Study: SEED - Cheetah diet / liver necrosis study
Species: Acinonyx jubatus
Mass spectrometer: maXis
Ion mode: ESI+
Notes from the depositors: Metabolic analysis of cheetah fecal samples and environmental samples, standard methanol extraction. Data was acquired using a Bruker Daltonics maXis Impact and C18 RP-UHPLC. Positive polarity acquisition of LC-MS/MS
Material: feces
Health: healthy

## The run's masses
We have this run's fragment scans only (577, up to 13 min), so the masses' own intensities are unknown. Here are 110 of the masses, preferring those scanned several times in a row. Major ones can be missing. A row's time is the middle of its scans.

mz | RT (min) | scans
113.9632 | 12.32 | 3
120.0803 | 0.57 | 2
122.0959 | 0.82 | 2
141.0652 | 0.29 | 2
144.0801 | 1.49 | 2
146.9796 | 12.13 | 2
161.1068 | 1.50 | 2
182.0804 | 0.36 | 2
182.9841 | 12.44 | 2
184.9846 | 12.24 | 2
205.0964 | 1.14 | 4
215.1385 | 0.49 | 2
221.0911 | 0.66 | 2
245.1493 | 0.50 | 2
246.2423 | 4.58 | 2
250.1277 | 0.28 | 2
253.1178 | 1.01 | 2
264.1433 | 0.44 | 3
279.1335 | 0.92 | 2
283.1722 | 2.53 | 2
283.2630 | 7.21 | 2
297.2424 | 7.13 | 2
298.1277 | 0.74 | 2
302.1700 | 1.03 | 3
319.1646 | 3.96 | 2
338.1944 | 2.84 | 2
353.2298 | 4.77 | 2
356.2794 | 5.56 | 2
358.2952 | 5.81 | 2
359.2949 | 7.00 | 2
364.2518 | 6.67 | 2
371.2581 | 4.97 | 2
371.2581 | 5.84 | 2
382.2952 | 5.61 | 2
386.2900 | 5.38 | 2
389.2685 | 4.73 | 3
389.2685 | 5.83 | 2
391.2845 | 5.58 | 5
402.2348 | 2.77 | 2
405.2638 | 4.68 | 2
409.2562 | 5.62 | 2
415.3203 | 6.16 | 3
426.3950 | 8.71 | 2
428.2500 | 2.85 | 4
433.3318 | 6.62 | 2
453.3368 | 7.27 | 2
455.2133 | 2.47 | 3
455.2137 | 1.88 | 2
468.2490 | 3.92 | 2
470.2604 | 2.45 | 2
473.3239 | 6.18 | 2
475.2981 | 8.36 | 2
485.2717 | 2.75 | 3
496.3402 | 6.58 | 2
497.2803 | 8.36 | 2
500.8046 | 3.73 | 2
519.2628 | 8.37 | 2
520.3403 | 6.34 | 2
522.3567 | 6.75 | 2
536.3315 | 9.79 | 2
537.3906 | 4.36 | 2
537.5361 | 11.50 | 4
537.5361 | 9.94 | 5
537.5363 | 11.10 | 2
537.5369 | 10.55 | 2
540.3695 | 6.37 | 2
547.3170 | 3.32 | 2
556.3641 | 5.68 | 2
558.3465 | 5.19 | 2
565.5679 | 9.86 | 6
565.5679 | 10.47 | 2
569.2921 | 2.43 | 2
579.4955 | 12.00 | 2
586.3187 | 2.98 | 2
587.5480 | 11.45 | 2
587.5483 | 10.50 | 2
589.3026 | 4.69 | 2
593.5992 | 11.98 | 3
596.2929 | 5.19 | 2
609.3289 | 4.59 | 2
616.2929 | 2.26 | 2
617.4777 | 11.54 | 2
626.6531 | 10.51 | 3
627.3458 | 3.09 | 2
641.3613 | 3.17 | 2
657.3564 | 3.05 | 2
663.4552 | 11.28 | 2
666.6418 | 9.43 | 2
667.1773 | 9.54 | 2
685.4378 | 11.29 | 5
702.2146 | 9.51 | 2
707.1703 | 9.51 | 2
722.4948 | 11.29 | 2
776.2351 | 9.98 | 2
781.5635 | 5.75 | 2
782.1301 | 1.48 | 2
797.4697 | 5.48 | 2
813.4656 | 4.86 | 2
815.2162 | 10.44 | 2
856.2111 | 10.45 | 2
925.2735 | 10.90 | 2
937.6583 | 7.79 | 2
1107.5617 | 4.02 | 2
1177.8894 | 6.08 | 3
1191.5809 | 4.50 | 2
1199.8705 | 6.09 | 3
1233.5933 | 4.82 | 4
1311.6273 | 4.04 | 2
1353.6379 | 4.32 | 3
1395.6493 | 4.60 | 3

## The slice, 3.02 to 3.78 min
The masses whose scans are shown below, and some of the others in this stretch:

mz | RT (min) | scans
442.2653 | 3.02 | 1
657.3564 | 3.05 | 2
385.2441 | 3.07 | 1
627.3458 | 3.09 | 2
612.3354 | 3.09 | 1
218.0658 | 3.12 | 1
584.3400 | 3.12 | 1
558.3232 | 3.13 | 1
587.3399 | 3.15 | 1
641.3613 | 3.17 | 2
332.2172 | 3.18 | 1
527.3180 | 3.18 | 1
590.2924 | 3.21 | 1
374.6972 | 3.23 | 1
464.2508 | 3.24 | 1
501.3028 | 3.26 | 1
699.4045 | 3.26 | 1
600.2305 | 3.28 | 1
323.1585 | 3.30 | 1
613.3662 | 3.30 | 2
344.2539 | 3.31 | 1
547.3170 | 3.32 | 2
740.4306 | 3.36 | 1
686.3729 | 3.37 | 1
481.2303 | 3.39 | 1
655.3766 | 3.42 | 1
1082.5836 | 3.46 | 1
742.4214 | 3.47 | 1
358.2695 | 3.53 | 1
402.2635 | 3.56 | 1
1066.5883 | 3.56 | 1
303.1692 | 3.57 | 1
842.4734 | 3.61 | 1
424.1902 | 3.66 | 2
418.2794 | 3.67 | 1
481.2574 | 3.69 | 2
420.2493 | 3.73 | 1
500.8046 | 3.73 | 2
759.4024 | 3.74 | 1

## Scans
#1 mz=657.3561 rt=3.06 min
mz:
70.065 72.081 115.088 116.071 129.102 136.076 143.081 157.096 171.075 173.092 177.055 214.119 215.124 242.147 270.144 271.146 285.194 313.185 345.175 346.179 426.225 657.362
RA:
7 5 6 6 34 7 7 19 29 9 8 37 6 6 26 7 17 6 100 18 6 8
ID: Best ion formula, uncertain: C28H49N8O10+. Estimated probability 0.66.
Fragment ions:
  70.065: C4H8N+
  72.081: C4H10N+
  116.071: C5H10NO2+
  129.102: C6H13N2O+
  136.076: C8H10NO+
  143.081: C6H11N2O2+
  173.092: C7H13N2O3+
  177.055: C10H9O3+
  242.147: C6H20N5O5+
  285.194: C18H25N2O+
  657.362: C28H49N8O10+ precursor

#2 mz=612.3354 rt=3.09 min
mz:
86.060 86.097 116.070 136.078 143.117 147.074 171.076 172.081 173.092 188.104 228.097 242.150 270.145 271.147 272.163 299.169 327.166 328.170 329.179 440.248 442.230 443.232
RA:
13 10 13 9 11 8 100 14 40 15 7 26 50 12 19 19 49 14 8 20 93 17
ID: Best ion formula, uncertain: C27H46N7O9+. Estimated probability 0.69.
Fragment ions:
  86.060: C4H8NO+
  86.097: C5H12N+
  116.070: C5H10NO2+
  143.117: C7H15N2O+
  171.076: C7H11N2O3+
  173.092: C7H13N2O3+
  242.150: C11H20N3O3+

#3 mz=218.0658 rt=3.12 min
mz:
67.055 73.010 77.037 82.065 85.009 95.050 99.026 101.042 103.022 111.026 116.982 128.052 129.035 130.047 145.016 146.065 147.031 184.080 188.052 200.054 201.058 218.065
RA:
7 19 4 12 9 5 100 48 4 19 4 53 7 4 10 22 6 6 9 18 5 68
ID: Neutral losses: H2O to 200.054. Candidate ion formulas, none certain: C9H16NOS2+ 0.61. If C9H16NOS2+: assigned ions: 200.054 C9H14NS2+, 184.080 C9H14NOS+, 129.035 C6H9OS+, 128.052 C6H10NS+, 116.982 C4H5S2+, 111.026 C6H7S+, 103.022 C4H7OS+, 101.042 C5H9S+, 99.026 C5H7S+, 95.050 C6H7O+, 85.009 C4H5S+, 82.065 C5H8N+, 77.037 C6H5+, 73.010 C3H5S+, 67.055 C5H7+.

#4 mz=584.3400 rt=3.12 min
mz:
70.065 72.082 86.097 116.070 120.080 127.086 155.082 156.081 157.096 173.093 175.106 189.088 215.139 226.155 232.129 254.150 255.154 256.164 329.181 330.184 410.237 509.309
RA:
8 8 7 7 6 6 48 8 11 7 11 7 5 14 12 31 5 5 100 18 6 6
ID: Likely formula C26H45N7O8 ([M+H]+, ion C26H46N7O8+). Estimated probability 0.87.
Fragment ions:
  70.065: C4H8N+
  86.097: C5H12N+
  116.070: C5H10NO2+
  120.080: C8H10N+
  127.086: C6H11N2O+
  155.082: C7H11N2O2+
  156.081: C11H10N+
  157.096: C7H13N2O2+
  175.106: C7H15N2O3+
  189.088: C8H9N6+
  215.139: C10H19N2O3+
  226.155: C11H20N3O2+
  254.150: C12H20N3O3+
  329.181: C14H25N4O5+
  509.309: C24H41N6O6+ (C2H5NO2 lost)
Structure candidates for C26H45N7O8 [M+H]+, most likely first:
  CC(C)C(NC(=O)CNC(=O)C1CCCN1C(=O)C(NC(=O)C(NC(=O)CN)C(C)C)C(C)C)C(=O)NCC(=O)O (in silico): 15%
  none of these: 85%

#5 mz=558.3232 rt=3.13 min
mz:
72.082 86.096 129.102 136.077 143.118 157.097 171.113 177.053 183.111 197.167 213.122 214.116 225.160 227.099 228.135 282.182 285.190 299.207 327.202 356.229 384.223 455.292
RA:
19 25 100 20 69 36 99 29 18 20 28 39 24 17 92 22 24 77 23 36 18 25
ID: By mass alone: 86.096 C5H12N+, 72.082 C4H10N+. Often a marker: 86.096 (leucine or isoleucine immonium); isomers are possible.

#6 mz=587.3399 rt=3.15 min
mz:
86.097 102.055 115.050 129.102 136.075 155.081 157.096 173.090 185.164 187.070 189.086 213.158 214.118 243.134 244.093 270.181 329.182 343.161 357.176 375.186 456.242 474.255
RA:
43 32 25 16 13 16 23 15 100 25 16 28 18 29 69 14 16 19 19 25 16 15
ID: Likely formula C26H46N6O9 ([M+H]+, ion C26H47N6O9+). A better scan would help confirm this. Estimated probability 0.92.
Fragment ions:
  86.097: C5H12N+
  102.055: C4H8NO2+
  115.050: C4H7N2O2+
  129.102: C6H13N2O+
  136.075: C8H10NO+
  155.081: C7H11N2O2+
  157.096: C7H13N2O2+
  185.164: C10H21N2O+
  187.070: C7H11N2O4+
  189.086: C7H13N2O4+
  214.118: C9H16N3O3+
  244.093: C9H14N3O5+
  270.181: C13H24N3O3+
  343.161: C14H23N4O6+
  357.176: C15H25N4O6+
  375.186: C15H27N4O7+
  456.242: C20H34N5O7+ (C6H13NO2 lost)

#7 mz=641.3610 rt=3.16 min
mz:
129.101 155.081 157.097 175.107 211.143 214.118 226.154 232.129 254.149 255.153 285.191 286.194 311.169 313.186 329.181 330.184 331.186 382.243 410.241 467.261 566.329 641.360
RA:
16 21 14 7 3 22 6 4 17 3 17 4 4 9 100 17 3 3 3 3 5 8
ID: Tentatively CC(C)C(NC(=O)CN)C(=O)NCC(=O)NC(C(=O)N1CCCC1C(=O)NCC(=O)NC(C(=O)NCC(=O)O)C(C)C)C(C)C or a related isomer (C28H48N8O9, [M+H]+). Estimated probability 0.60. Class: Polypeptides.
Fragment ions:
  129.101: C6H13N2O+
  155.081: C7H11N2O2+
  157.097: C7H13N2O2+
  175.107: C7H15N2O3+
  214.118: C9H16N3O3+
  226.154: C11H20N3O2+
  254.149: C12H20N3O3+
  285.191: C13H25N4O3+
  566.329: C26H44N7O7+ (C2H5NO2 lost)
  641.360: C28H49N8O9+ precursor

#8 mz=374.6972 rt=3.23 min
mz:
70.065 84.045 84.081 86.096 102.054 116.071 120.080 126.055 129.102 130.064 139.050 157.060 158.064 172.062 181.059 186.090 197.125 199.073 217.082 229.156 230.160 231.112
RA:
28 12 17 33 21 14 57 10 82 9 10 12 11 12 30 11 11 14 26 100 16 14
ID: By mass alone: 120.080 C8H10N+, 116.071 C5H10NO2+, 102.054 C4H8NO2+, 86.096 C5H12N+, 84.081 C5H10N+, 84.045 C4H6NO+, 70.065 C4H8N+. Often a marker: 120.080 (phenylalanine immonium), 86.096 (leucine or isoleucine immonium), 84.081 (lysine or pipecolate immonium); isomers are possible.

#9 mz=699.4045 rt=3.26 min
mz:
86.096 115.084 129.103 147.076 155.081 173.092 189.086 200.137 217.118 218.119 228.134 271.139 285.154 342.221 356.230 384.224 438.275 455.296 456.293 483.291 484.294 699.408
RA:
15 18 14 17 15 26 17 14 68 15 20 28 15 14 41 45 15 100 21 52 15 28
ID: By mass alone: 129.103 C6H13N2O+, 86.096 C5H12N+. Often a marker: 86.096 (leucine or isoleucine immonium); isomers are possible.

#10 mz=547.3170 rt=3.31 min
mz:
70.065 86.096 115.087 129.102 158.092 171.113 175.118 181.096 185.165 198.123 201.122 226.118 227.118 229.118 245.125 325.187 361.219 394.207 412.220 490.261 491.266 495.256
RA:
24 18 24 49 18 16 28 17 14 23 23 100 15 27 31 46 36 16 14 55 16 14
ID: By mass alone: 115.087 C5H11N2O+, 86.096 C5H12N+, 70.065 C4H8N+. Often a marker: 86.096 (leucine or isoleucine immonium), 70.065 (proline immonium); isomers are possible.

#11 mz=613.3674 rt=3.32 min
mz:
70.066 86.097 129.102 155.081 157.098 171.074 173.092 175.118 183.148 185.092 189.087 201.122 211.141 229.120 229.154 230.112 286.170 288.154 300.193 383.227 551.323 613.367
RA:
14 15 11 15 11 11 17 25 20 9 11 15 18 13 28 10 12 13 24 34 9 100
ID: Likely formula C27H48N8O8 ([M+H]+, ion C27H49N8O8+). Estimated probability 0.88. Class: Polypeptides. A better scan would help confirm this.
Fragment ions:
  70.066: C4H8N+
  86.097: C5H12N+
  129.102: C6H13N2O+
  155.081: C7H11N2O2+
  157.098: C7H13N2O2+
  173.092: C7H13N2O3+
  175.118: C6H15N4O2+
  183.148: C10H19N2O+
  185.092: C8H13N2O3+
  229.154: C11H21N2O3+
  230.112: C9H16N3O4+
  286.170: C8H24N5O6+
  383.227: C18H31N4O5+
  613.367: C27H49N8O8+ precursor

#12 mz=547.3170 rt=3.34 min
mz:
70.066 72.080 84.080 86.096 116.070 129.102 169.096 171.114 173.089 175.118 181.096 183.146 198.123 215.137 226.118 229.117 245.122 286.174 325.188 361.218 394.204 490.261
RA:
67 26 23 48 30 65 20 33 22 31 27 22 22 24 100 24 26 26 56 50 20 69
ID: By mass alone: 116.070 C5H10NO2+, 86.096 C5H12N+, 84.080 C5H10N+, 72.080 C4H10N+, 70.066 C4H8N+. Often a marker: 86.096 (leucine or isoleucine immonium), 84.080 (lysine or pipecolate immonium), 70.066 (proline immonium); isomers are possible.

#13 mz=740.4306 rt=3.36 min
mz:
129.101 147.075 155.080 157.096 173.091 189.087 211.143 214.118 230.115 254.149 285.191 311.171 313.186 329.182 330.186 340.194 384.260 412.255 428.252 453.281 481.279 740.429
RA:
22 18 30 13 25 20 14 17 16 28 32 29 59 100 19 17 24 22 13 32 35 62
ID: By mass alone: 147.075 C5H11N2O3+.

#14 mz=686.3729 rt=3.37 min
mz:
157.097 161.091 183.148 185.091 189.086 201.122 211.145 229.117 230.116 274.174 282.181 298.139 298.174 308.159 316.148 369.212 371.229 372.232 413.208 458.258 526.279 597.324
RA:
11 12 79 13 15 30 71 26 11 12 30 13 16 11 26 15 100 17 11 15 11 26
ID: By mass alone: 161.091 C6H13N2O3+.

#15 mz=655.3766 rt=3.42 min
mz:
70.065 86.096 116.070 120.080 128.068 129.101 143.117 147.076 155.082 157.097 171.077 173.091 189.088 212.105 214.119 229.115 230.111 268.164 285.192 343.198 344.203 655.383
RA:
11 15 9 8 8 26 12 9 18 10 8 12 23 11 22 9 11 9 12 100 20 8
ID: By mass alone: 116.070 C5H10NO2+, 86.096 C5H12N+, 70.065 C4H8N+. Often a marker: 86.096 (leucine or isoleucine immonium); isomers are possible.

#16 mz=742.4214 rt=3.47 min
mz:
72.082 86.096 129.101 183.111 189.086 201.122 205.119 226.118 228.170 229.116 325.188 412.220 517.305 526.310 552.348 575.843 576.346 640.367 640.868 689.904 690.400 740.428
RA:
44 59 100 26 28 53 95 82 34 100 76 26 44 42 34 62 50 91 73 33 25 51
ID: By mass alone: 86.096 C5H12N+, 72.082 C4H10N+. Often a marker: 86.096 (leucine or isoleucine immonium); isomers are possible.

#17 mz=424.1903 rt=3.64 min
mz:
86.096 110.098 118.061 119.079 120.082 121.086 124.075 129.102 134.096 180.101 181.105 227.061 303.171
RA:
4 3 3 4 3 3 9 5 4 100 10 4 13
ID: Candidate ion formulas, none certain: C20H30N3O5S+ 0.14.

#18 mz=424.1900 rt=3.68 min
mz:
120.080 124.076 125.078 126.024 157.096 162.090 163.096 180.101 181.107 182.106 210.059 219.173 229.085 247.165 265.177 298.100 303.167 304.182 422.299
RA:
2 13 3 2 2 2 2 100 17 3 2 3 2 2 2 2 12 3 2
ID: Candidate ion formulas, none certain: C20H30N3O5S+ 0.12.

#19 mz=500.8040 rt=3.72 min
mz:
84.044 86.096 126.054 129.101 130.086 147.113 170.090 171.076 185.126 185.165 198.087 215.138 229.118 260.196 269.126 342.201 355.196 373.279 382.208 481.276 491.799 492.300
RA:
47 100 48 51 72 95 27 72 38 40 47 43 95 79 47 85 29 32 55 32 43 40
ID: By mass alone: 86.096 C5H12N+, 84.044 C4H6NO+. Often a marker: 86.096 (leucine or isoleucine immonium), 84.044 (glutamate or glutamine fragment); isomers are possible.

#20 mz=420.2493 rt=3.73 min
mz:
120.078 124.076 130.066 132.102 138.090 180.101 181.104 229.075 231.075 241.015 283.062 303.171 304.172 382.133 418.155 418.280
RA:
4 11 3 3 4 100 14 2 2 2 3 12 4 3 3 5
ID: By mass alone: 124.076 C7H10NO+. Candidate ion formulas, none certain: C22H34N3O5+ 0.14.

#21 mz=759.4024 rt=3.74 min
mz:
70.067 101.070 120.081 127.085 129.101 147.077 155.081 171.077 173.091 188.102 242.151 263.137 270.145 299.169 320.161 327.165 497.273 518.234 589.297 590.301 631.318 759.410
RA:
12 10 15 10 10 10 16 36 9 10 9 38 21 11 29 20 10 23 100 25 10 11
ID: Likely formula C36H54N8O10 ([M+H]+, ion C36H55N8O10+). Estimated probability 0.76.
Fragment ions:
  101.070: C4H9N2O+
  120.081: C8H10N+
  127.085: C6H11N2O+
  129.101: C6H13N2O+
  147.077: C5H11N2O3+
  155.081: C7H11N2O2+
  171.077: C7H11N2O3+
  173.091: C7H13N2O3+
  188.102: C7H14N3O3+
  759.410: C36H55N8O10+ precursor

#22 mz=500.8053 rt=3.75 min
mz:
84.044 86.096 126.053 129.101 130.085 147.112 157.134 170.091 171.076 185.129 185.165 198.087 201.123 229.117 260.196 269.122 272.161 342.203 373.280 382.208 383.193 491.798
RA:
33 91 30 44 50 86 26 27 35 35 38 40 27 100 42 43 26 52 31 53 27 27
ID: By mass alone: 86.096 C5H12N+, 84.044 C4H6NO+. Often a marker: 86.096 (leucine or isoleucine immonium), 84.044 (glutamate or glutamine fragment); isomers are possible.

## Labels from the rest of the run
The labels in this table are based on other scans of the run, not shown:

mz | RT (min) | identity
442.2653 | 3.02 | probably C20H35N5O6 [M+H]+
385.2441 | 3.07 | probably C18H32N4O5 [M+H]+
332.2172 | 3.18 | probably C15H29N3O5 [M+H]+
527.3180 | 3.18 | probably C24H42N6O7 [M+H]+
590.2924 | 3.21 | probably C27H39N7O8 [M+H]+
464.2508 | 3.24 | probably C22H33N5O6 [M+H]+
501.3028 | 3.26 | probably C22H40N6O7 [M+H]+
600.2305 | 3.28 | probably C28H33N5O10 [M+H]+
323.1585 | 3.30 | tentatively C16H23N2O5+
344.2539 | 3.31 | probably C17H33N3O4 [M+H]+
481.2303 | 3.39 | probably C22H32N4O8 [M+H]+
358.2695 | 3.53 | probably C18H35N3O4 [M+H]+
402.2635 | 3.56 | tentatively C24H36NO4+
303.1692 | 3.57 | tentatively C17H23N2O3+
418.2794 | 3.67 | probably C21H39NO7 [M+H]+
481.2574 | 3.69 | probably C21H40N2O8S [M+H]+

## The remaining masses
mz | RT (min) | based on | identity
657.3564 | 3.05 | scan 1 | tentatively C28H49N8O10+
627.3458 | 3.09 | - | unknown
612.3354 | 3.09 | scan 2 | tentatively C27H46N7O9+
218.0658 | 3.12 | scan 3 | unknown
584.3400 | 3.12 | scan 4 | probably C26H45N7O8 [M+H]+
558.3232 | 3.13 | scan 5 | unknown
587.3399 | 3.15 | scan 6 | probably C26H46N6O9 [M+H]+
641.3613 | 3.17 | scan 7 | tentatively CC(C)C(NC(=O)CN)C(=O)NCC(=O)NC(C(=O)N1CCCC1C(=O)NCC(=O)NC(C(=O)NCC(=O)O)C(C)C)C(C)C or an isomer, C28H48N8O9 [M+H]+
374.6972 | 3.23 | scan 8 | unknown
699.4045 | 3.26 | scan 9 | unknown
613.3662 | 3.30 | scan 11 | probably C27H48N8O8 [M+H]+
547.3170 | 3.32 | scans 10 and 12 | unknown
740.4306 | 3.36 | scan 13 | unknown
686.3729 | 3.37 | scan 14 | unknown
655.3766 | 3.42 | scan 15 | unknown
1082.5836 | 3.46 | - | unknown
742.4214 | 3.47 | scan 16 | unknown
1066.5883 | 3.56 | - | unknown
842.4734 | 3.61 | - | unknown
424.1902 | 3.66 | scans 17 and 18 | unknown
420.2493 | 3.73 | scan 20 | unknown
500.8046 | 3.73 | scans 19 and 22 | unknown
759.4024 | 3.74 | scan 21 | probably C36H54N8O10 [M+H]+